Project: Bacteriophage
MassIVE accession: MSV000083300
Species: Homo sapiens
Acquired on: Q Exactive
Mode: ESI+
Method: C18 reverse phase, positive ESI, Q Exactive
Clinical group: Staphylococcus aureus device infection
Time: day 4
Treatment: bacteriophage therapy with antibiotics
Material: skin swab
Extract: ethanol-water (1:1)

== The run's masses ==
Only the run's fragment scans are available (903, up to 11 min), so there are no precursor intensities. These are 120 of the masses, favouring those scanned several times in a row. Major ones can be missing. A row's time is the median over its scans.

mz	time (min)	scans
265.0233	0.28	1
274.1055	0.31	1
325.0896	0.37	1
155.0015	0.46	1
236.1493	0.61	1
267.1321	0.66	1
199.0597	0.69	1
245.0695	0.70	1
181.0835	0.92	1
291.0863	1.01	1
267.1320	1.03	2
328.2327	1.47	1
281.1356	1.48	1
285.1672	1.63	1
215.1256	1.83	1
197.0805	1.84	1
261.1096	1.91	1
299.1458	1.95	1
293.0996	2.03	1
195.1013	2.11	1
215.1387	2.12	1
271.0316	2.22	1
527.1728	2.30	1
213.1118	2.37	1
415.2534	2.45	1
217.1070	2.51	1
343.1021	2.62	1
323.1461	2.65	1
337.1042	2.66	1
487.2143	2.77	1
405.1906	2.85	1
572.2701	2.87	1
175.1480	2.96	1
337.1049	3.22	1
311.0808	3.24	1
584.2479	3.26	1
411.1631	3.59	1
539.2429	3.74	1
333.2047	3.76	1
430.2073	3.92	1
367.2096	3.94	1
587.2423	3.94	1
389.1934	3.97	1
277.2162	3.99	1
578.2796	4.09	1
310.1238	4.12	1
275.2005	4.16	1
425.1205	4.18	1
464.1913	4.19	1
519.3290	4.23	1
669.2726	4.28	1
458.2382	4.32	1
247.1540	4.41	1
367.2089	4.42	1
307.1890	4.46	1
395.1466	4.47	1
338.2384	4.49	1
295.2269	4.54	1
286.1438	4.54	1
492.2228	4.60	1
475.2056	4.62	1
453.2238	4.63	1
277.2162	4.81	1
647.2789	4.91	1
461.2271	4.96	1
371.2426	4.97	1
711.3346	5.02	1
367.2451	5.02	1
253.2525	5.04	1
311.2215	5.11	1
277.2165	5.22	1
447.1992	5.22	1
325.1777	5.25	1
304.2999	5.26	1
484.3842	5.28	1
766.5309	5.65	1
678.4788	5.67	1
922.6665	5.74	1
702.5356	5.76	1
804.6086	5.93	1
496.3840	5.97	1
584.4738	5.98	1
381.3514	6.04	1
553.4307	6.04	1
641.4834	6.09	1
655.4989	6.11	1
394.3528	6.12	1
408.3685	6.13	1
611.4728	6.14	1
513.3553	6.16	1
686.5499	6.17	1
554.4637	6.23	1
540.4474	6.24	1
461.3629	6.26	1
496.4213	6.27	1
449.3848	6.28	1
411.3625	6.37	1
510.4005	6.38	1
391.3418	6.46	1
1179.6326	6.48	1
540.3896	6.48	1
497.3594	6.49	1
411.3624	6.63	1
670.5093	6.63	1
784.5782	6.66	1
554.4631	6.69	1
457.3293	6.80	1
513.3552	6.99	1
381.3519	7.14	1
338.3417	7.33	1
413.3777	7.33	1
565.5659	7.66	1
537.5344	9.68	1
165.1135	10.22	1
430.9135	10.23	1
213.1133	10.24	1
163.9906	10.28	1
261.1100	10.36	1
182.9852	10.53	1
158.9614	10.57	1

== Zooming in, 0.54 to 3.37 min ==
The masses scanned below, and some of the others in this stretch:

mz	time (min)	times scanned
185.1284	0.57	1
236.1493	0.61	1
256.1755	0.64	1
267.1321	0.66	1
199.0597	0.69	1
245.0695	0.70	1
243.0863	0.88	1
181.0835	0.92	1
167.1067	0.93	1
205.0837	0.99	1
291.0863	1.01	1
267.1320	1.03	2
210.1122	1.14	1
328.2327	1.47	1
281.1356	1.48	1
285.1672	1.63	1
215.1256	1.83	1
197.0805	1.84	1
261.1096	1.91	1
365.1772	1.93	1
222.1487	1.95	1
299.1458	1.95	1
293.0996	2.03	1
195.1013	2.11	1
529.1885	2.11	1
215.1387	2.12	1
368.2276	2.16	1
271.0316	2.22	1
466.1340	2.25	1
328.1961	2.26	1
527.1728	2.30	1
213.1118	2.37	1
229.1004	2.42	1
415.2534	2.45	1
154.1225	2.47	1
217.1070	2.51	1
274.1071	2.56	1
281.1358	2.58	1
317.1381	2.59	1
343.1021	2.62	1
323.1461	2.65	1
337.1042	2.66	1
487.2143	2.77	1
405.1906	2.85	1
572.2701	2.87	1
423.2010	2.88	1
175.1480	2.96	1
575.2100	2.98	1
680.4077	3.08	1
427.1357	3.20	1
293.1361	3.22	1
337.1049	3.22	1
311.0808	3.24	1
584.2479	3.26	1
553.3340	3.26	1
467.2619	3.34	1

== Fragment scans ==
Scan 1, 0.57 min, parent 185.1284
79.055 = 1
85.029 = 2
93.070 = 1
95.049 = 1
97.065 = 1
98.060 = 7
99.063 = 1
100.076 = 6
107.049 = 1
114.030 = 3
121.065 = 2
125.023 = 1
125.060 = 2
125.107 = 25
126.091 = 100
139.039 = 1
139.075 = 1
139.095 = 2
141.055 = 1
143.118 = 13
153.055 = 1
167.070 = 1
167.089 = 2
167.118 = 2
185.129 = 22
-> Composition C9H17N2O2+; not identified further. (p = 1.00). Class: Pyrrolidines.
Peak assignments:
185.129 C9H17N2O2+ precursor
143.118 C7H15N2O+ (C2H2O lost)
126.091 C7H12NO+ (C2H5NO lost)
125.107 C7H13N2+ (C2H4O2 lost)
100.076 C5H10NO+ (C4H7NO lost)
98.060 C5H8NO+ (C4H9NO lost)

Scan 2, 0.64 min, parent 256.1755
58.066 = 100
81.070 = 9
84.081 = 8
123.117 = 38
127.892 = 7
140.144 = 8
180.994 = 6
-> Composition C10H26NO6+; not identified further. Another ion of the same compound would help confirm this. (p = 0.92).
Peak assignments:
123.117 C9H15+
81.070 C6H9+

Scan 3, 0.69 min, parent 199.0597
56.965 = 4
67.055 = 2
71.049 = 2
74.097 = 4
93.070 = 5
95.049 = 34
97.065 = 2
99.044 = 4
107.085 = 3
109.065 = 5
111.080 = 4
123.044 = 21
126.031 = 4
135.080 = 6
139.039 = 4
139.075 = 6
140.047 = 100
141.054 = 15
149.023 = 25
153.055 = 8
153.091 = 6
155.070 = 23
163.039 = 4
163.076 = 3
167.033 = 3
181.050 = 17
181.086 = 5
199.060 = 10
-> Likely formula C9H10O5 ([M+H]+, ion C9H11O5+). (p = 0.99). Class: Benzene and substituted derivatives.
Peak assignments:
199.060 C9H11O5+ precursor
181.050 C9H9O4+ (H2O lost)
163.039 C9H7O3+ (2 H2O lost)
155.070 C8H11O3+ (CO2 lost)
153.055 C8H9O3+ (CH2O2 lost)
149.023 C8H5O3+
141.054 C7H9O3+ (C2H2O2 lost)
140.047 C7H8O3+•
123.044 C7H7O2+ (C2H4O3 lost)
111.080 C7H11O+ (C2O4 lost)
109.065 C7H9O+ (C2H2O4 lost)
95.049 C6H7O+
93.070 C7H9+
Candidates for C9H10O5 [M+H]+, with the chance of each:
12% Syringic acid, COc1cc(C(=O)O)cc(OC)c1O
9% 3-Hydroxy-4,5-dimethoxybenzoic acid, COc1cc(C(=O)O)cc(O)c1OC
79% not listed

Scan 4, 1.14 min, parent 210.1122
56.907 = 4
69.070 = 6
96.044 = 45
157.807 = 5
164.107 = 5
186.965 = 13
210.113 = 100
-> Tentative composition C11H16NO3+. (p = 0.58).
Peak assignments:
210.113 C11H16NO3+ precursor
164.107 C10H14NO+ (CH2O2 lost)
96.044 C5H6NO+
69.070 C5H9+
Candidates for C11H15NO3 [M+H]+, with the chance of each:
11% 6-(4-oxo-1-pyridinyl)hexanoic acid, O=C(O)CCCCCn1ccc(=O)cc1
5% 6-pyridin-3-yloxyhexanoic acid, O=C(O)CCCCCOc1cccnc1
84% not listed

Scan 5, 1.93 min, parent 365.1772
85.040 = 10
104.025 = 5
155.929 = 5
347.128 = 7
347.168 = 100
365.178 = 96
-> Formula only (level 4): C21H21FN4O, [M+H]+.
Peak assignments:
365.178 C21H22FN4O+ precursor
347.168 C21H20FN4+ (H2O lost)
85.040 C3H5N2O+

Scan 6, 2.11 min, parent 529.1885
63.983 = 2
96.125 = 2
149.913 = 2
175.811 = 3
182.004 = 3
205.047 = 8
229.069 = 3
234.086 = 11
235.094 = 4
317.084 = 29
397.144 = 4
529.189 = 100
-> Likely formula C22H34O13 ([M+Na]+, ion C22H34NaO13+). (p = 0.92).
Peak assignments:
529.189 C22H34NaO13+ precursor
317.084 C11H18NaO9+
235.094 C11H16NaO4+
234.086 C11H15NaO4+•
229.069 C8H14NaO6+
205.047 C9H10NaO4+

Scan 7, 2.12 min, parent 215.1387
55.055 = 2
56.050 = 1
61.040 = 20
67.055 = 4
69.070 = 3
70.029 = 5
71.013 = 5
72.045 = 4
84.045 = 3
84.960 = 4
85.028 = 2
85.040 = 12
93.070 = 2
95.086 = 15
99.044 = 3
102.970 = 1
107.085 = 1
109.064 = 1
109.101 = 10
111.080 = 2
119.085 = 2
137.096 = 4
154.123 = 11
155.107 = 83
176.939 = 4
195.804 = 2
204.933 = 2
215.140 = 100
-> Tentatively Dethiobiotin, CC1NC(=O)NC1CCCCCC(=O)O (C10H18N2O3, [M+H]+). (p = 0.58).
Peak assignments:
215.140 C10H19N2O3+ precursor
155.107 C9H15O2+ (CH4N2O lost)
154.123 C9H16NO+ (CH3NO2 lost)
137.096 C9H13O+ (CH6N2O2 lost)
109.101 C8H13+
95.086 C7H11+
85.040 C3H5N2O+
72.045 C3H6NO+
71.013 C3H3O2+
70.029 C3H4NO+
67.055 C5H7+
Candidates for C10H18N2O3 [M+H]+, with the chance of each:
58% Dethiobiotin, CC1NC(=O)NC1CCCCCC(=O)O
42% not listed

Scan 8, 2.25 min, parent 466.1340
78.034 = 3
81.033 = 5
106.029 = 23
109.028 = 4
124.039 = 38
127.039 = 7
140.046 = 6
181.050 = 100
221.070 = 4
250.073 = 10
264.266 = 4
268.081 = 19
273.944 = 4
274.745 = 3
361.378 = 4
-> Likely formula C21H23NO11 ([M+H]+, ion C21H24NO11+). (p = 0.99). Class: Tannins.
Peak assignments:
268.081 C12H14NO6+
181.050 C9H9O4+
127.039 C6H7O3+
124.039 C6H6NO2+
109.028 C6H5O2+
106.029 C6H4NO+
81.033 C5H5O+

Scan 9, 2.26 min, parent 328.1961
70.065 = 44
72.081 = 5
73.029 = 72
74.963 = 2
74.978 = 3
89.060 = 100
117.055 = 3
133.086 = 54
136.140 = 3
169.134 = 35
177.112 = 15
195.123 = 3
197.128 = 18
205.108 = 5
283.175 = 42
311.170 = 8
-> Composition C13H30NO8+; not identified further. (p = 0.99). Class: Carboxylic acids and derivatives.
Peak assignments:
311.170 C13H27O8+ (NH3 lost)
283.175 C12H27O7+ (CH3NO lost)
177.112 C8H17O4+
133.086 C6H13O3+
89.060 C4H9O2+
73.029 C3H5O2+

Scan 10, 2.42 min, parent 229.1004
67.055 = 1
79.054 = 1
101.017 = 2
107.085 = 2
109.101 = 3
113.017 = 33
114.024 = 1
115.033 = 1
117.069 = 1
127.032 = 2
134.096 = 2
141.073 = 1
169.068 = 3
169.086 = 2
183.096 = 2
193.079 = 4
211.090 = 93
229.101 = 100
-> Likely formula C10H16N2O2S ([M+H]+, ion C10H17N2O2S+). (p = 0.99). Class: Azoles.
Peak assignments:
229.101 C10H17N2O2S+ precursor
211.090 C10H15N2OS+ (H2O lost)
193.079 C10H13N2S+ (2 H2O lost)
113.017 C4H5N2S+
Candidates for C10H16N2O2S [M+H]+, with the chance of each:
12% Nc1nc(CCCCCCC(=O)O)cs1 (in silico)
88% not listed

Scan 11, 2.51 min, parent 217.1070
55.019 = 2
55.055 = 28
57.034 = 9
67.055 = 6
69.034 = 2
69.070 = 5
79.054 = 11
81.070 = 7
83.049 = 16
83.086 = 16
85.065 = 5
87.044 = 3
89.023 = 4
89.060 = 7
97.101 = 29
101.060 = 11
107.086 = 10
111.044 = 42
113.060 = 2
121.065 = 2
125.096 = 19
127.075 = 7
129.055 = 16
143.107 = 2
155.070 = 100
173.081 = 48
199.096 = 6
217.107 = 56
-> Composition C10H17O5+; not identified further. (p = 0.99).
Peak assignments:
217.107 C10H17O5+ precursor
199.096 C10H15O4+ (H2O lost)
173.081 C8H13O4+ (C2H4O lost)
155.070 C8H11O3+ (C2H6O2 lost)
129.055 C6H9O3+ (C4H8O2 lost)
127.075 C7H11O2+ (C3H6O3 lost)
125.096 C8H13O+ (C2H4O4 lost)
111.044 C6H7O2+
107.086 C8H11+
101.060 C5H9O2+
97.101 C7H13+
89.060 C4H9O2+
85.065 C5H9O+
83.086 C6H11+
83.049 C5H7O+
81.070 C6H9+
79.054 C6H7+
69.070 C5H9+
67.055 C5H7+
57.034 C3H5O+
55.055 C4H7+

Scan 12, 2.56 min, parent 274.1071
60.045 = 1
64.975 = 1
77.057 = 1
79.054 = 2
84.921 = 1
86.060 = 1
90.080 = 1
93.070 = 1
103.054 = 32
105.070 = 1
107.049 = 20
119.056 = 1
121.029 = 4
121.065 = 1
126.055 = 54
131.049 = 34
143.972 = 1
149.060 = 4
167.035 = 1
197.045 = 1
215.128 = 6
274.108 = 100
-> Composition C15H16NO4+; not identified further. (p = 1.00).
Peak assignments:
274.108 C15H16NO4+ precursor
149.060 C9H9O2+
131.049 C9H7O+
126.055 C6H8NO2+
121.029 C7H5O2+
107.049 C7H7O+
103.054 C8H7+
Candidates for C15H15NO4 [M+H]+, with the chance of each:
18% Cc1cc(O)cc(=O)n1C(Cc1ccccc1)C(=O)O
16% Cc1c(O)c(=O)ccn1C(Cc1ccccc1)C(=O)O
66% not listed

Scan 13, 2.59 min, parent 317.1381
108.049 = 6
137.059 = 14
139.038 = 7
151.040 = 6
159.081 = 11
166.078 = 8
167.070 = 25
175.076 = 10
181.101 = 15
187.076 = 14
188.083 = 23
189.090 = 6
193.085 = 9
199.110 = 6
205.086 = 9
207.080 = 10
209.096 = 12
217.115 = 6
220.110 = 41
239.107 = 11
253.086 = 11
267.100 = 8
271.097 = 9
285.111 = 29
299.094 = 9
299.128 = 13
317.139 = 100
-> Composition C18H21O5+; not identified further. (p = 1.00).
Peak assignments:
317.139 C18H21O5+ precursor
299.128 C18H19O4+ (H2O lost)
285.111 C17H17O4+ (CH4O lost)
271.097 C16H15O4+ (C2H6O lost)
253.086 C16H13O3+
239.107 C16H15O2+ (C2H6O3 lost)
220.110 C13H16O3+•
209.096 C15H13O+
207.080 C15H11O+
205.086 C12H13O3+
189.090 C12H13O2+
188.083 C12H12O2+•
187.076 C12H11O2+
181.101 C14H13+
175.076 C11H11O2+
167.070 C9H11O3+
166.078 C13H10+•
159.081 C11H11O+
151.040 C8H7O3+
139.038 C7H7O3+
137.059 C8H9O2+

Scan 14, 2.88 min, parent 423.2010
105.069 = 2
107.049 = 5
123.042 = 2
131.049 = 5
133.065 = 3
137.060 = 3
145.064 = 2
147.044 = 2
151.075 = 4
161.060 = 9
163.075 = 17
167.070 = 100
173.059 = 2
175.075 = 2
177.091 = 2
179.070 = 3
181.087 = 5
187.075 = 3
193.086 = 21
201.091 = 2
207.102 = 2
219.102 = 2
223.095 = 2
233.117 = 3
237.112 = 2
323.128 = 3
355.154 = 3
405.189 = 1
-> Composition C22H31O8+; not identified further. (p = 1.00). Class: Dibenzylbutane lignans.
Peak assignments:
193.086 C11H13O3+
181.087 C10H13O3+
167.070 C9H11O3+
163.075 C10H11O2+
161.060 C10H9O2+
151.075 C9H11O2+
131.049 C9H7O+
107.049 C7H7O+

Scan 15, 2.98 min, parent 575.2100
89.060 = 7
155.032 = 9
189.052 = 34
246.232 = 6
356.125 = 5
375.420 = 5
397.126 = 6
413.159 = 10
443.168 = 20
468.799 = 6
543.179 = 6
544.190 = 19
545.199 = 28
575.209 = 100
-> Likely formula C27H36O12 ([M+Na]+, ion C27H36NaO12+). (p = 0.96).
Peak assignments:
575.209 C27H36NaO12+ precursor
545.199 C26H34NaO11+ (CH2O lost)
544.190 C26H33NaO11+•
443.168 C22H28NaO8+
397.126 C20H22NaO7+
356.125 C20H20O6+•
189.052 C9H10NaO3+
155.032 C5H8NaO4+
89.060 C4H9O2+
Candidates for C27H36O12 [M+Na]+, with the chance of each:
17% Lyoniside, COc1cc(C2c3c(cc(OC)c(O)c3OC)CC(CO)C2COC2OCC(O)C(O)C2O)cc(OC)c1O
5% Prupaside, COc1cc(CC2COC(c3cc(OC)c(O)c(OC)c3)C2COC2OCC(O)C(O)C2O)cc(OC)c1O
4% COc1cc(C2c3c(cc(OC)c(OC4OCC(O)C(O)C4O)c3OC)CC(CO)C2CO)cc(OC)c1O
74% not listed

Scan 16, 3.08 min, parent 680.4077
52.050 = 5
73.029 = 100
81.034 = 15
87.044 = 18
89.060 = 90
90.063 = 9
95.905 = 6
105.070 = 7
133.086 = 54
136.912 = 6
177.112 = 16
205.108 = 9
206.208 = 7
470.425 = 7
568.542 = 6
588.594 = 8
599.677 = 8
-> Likely formula C29H58O16 ([M+NH4]+, ion C29H62NO16+). (p = 0.88). Class: Carboxylic acids and derivatives.
Peak assignments:
205.108 C9H17O5+
177.112 C8H17O4+
133.086 C6H13O3+
105.070 C8H9+
89.060 C4H9O2+
87.044 C4H7O2+
81.034 C5H5O+
73.029 C3H5O2+
Candidates for C29H58O16 [M+NH4]+, with the chance of each:
18% O=COCCOCCOCCOCCOCCOCCOCCOCCOCCOCCOCCOCCOCCOCCO (in silico)
7% O=C(O)CCOCCOCCOCCOCCOCCOCCOCCOCCOCCOCCOCCOCCOCCO
4% COC(=O)COCCOCCOCCOCCOCCOCCOCCOCCOCCOCCOCCOCCOCCO
71% not listed

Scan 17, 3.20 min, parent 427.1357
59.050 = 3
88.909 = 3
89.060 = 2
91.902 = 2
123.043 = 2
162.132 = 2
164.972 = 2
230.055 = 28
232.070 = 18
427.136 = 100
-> Likely formula C21H24O8 ([M+Na]+, ion C21H24NaO8+). (p = 0.94).
Peak assignments:
427.136 C21H24NaO8+ precursor
232.070 C11H13NaO4+•
230.055 C11H11NaO4+•
123.043 C5H8NaO2+
89.060 C4H9O2+
59.050 C3H7O+
Candidates for C21H24O8 [M+Na]+, with the chance of each:
6% armaosigenin, COc1cc(C(O)C(CO)Oc2c(OC)cc(C=CC=O)cc2OC)ccc1O
4% COC(=O)C=Cc1ccc(OC(CO)C(O)c2ccc(O)c(OC)c2)c(OC)c1
90% not listed

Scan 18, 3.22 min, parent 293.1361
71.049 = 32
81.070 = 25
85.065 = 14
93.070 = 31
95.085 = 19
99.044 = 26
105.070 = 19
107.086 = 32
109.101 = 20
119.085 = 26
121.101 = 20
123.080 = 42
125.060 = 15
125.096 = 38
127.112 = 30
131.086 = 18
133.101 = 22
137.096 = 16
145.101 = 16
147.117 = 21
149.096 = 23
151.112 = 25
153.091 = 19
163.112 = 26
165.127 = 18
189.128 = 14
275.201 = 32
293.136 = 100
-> Composition C14H22NaO5+; not identified further. Another ion of the same compound would help confirm this. (p = 0.90).
Peak assignments:
293.136 C14H22NaO5+ precursor
189.128 C13H17O+
165.127 C11H17O+
163.112 C11H15O+
153.091 C9H13O2+
151.112 C10H15O+
149.096 C10H13O+
147.117 C11H15+
145.101 C11H13+
137.096 C9H13O+
133.101 C10H13+
131.086 C10H11+
127.112 C8H15O+
125.096 C8H13O+
125.060 C7H9O2+
123.080 C8H11O+
121.101 C9H13+
119.085 C9H11+
109.101 C8H13+
107.086 C8H11+
105.070 C8H9+
99.044 C5H7O2+
95.085 C7H11+
93.070 C7H9+
85.065 C5H9O+
81.070 C6H9+
71.049 C4H7O+

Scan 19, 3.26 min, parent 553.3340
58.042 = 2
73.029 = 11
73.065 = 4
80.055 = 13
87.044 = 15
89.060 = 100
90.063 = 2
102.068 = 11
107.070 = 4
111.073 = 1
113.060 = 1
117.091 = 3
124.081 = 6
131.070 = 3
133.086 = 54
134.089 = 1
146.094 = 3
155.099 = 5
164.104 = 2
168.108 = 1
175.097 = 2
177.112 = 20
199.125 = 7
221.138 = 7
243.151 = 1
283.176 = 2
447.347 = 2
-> Tentative composition C28H50NaO9+. This spectrum alone may not be enough to confirm it. (p = 0.72).
Peak assignments:
221.138 C10H21O5+
177.112 C8H17O4+
133.086 C6H13O3+
89.060 C4H9O2+
87.044 C4H7O2+
73.065 C4H9O+
73.029 C3H5O2+

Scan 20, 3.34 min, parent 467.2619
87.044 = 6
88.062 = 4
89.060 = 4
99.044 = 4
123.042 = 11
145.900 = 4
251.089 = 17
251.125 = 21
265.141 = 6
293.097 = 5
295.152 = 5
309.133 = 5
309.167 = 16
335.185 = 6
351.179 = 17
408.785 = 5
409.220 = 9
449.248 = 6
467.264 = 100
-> Likely formula C23H40O8 ([M+Na]+, ion C23H40NaO8+). (p = 0.93).
Peak assignments:
467.264 C23H40NaO8+ precursor
409.220 C20H34NaO7+ (C3H6O lost)
351.179 C17H28NaO6+
309.167 C15H26NaO5+
295.152 C14H24NaO5+
265.141 C13H22NaO4+
251.125 C12H20NaO4+
251.089 C11H16NaO5+
123.042 C5H8NaO2+
99.044 C5H7O2+
89.060 C4H9O2+
87.044 C4H7O2+

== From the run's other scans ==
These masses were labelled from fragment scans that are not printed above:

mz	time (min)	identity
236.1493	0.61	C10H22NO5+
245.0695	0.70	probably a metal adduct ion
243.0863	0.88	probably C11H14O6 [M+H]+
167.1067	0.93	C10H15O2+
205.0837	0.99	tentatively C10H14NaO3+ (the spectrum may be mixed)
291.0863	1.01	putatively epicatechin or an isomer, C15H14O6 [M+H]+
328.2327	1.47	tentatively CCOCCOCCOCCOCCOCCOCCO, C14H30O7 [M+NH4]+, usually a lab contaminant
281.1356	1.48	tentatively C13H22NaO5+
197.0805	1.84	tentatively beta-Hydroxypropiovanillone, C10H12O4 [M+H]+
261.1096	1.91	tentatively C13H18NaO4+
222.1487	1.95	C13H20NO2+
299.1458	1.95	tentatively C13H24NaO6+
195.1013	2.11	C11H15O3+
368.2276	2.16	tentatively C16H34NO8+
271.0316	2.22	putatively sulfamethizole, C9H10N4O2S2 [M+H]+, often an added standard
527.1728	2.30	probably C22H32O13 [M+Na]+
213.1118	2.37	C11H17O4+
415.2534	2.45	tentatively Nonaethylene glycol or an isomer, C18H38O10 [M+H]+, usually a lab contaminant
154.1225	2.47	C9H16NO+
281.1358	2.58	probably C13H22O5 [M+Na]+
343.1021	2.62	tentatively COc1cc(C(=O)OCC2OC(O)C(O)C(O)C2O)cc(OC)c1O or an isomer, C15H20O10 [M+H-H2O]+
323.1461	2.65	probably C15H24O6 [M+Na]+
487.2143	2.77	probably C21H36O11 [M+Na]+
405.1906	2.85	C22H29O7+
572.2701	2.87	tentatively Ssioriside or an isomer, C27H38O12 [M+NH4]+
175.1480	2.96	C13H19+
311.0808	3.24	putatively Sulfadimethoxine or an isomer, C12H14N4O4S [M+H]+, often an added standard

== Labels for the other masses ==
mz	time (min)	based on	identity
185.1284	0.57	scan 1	C9H17N2O2+
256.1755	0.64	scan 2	probably C10H26NO6+
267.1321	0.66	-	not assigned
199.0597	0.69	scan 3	probably C9H10O5 [M+H]+
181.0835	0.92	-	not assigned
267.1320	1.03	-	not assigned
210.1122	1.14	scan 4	tentatively C11H16NO3+
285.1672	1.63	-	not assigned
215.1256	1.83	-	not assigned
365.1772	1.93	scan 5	probably C21H21FN4O [M+H]+
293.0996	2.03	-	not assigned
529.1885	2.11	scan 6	probably C22H34O13 [M+Na]+
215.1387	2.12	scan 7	tentatively Dethiobiotin, C10H18N2O3 [M+H]+
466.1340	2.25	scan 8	probably C21H23NO11 [M+H]+
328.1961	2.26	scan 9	C13H30NO8+
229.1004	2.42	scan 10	probably C10H16N2O2S [M+H]+
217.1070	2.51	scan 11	C10H17O5+
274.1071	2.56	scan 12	C15H16NO4+
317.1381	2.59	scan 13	C18H21O5+
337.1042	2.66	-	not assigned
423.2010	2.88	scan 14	C22H31O8+
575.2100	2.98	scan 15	probably C27H36O12 [M+Na]+
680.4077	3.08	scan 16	probably C29H58O16 [M+NH4]+
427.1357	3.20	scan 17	probably C21H24O8 [M+Na]+
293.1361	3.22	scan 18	probably C14H22NaO5+
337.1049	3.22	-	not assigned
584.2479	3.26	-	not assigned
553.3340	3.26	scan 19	tentatively C28H50NaO9+
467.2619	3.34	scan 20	probably C23H40O8 [M+Na]+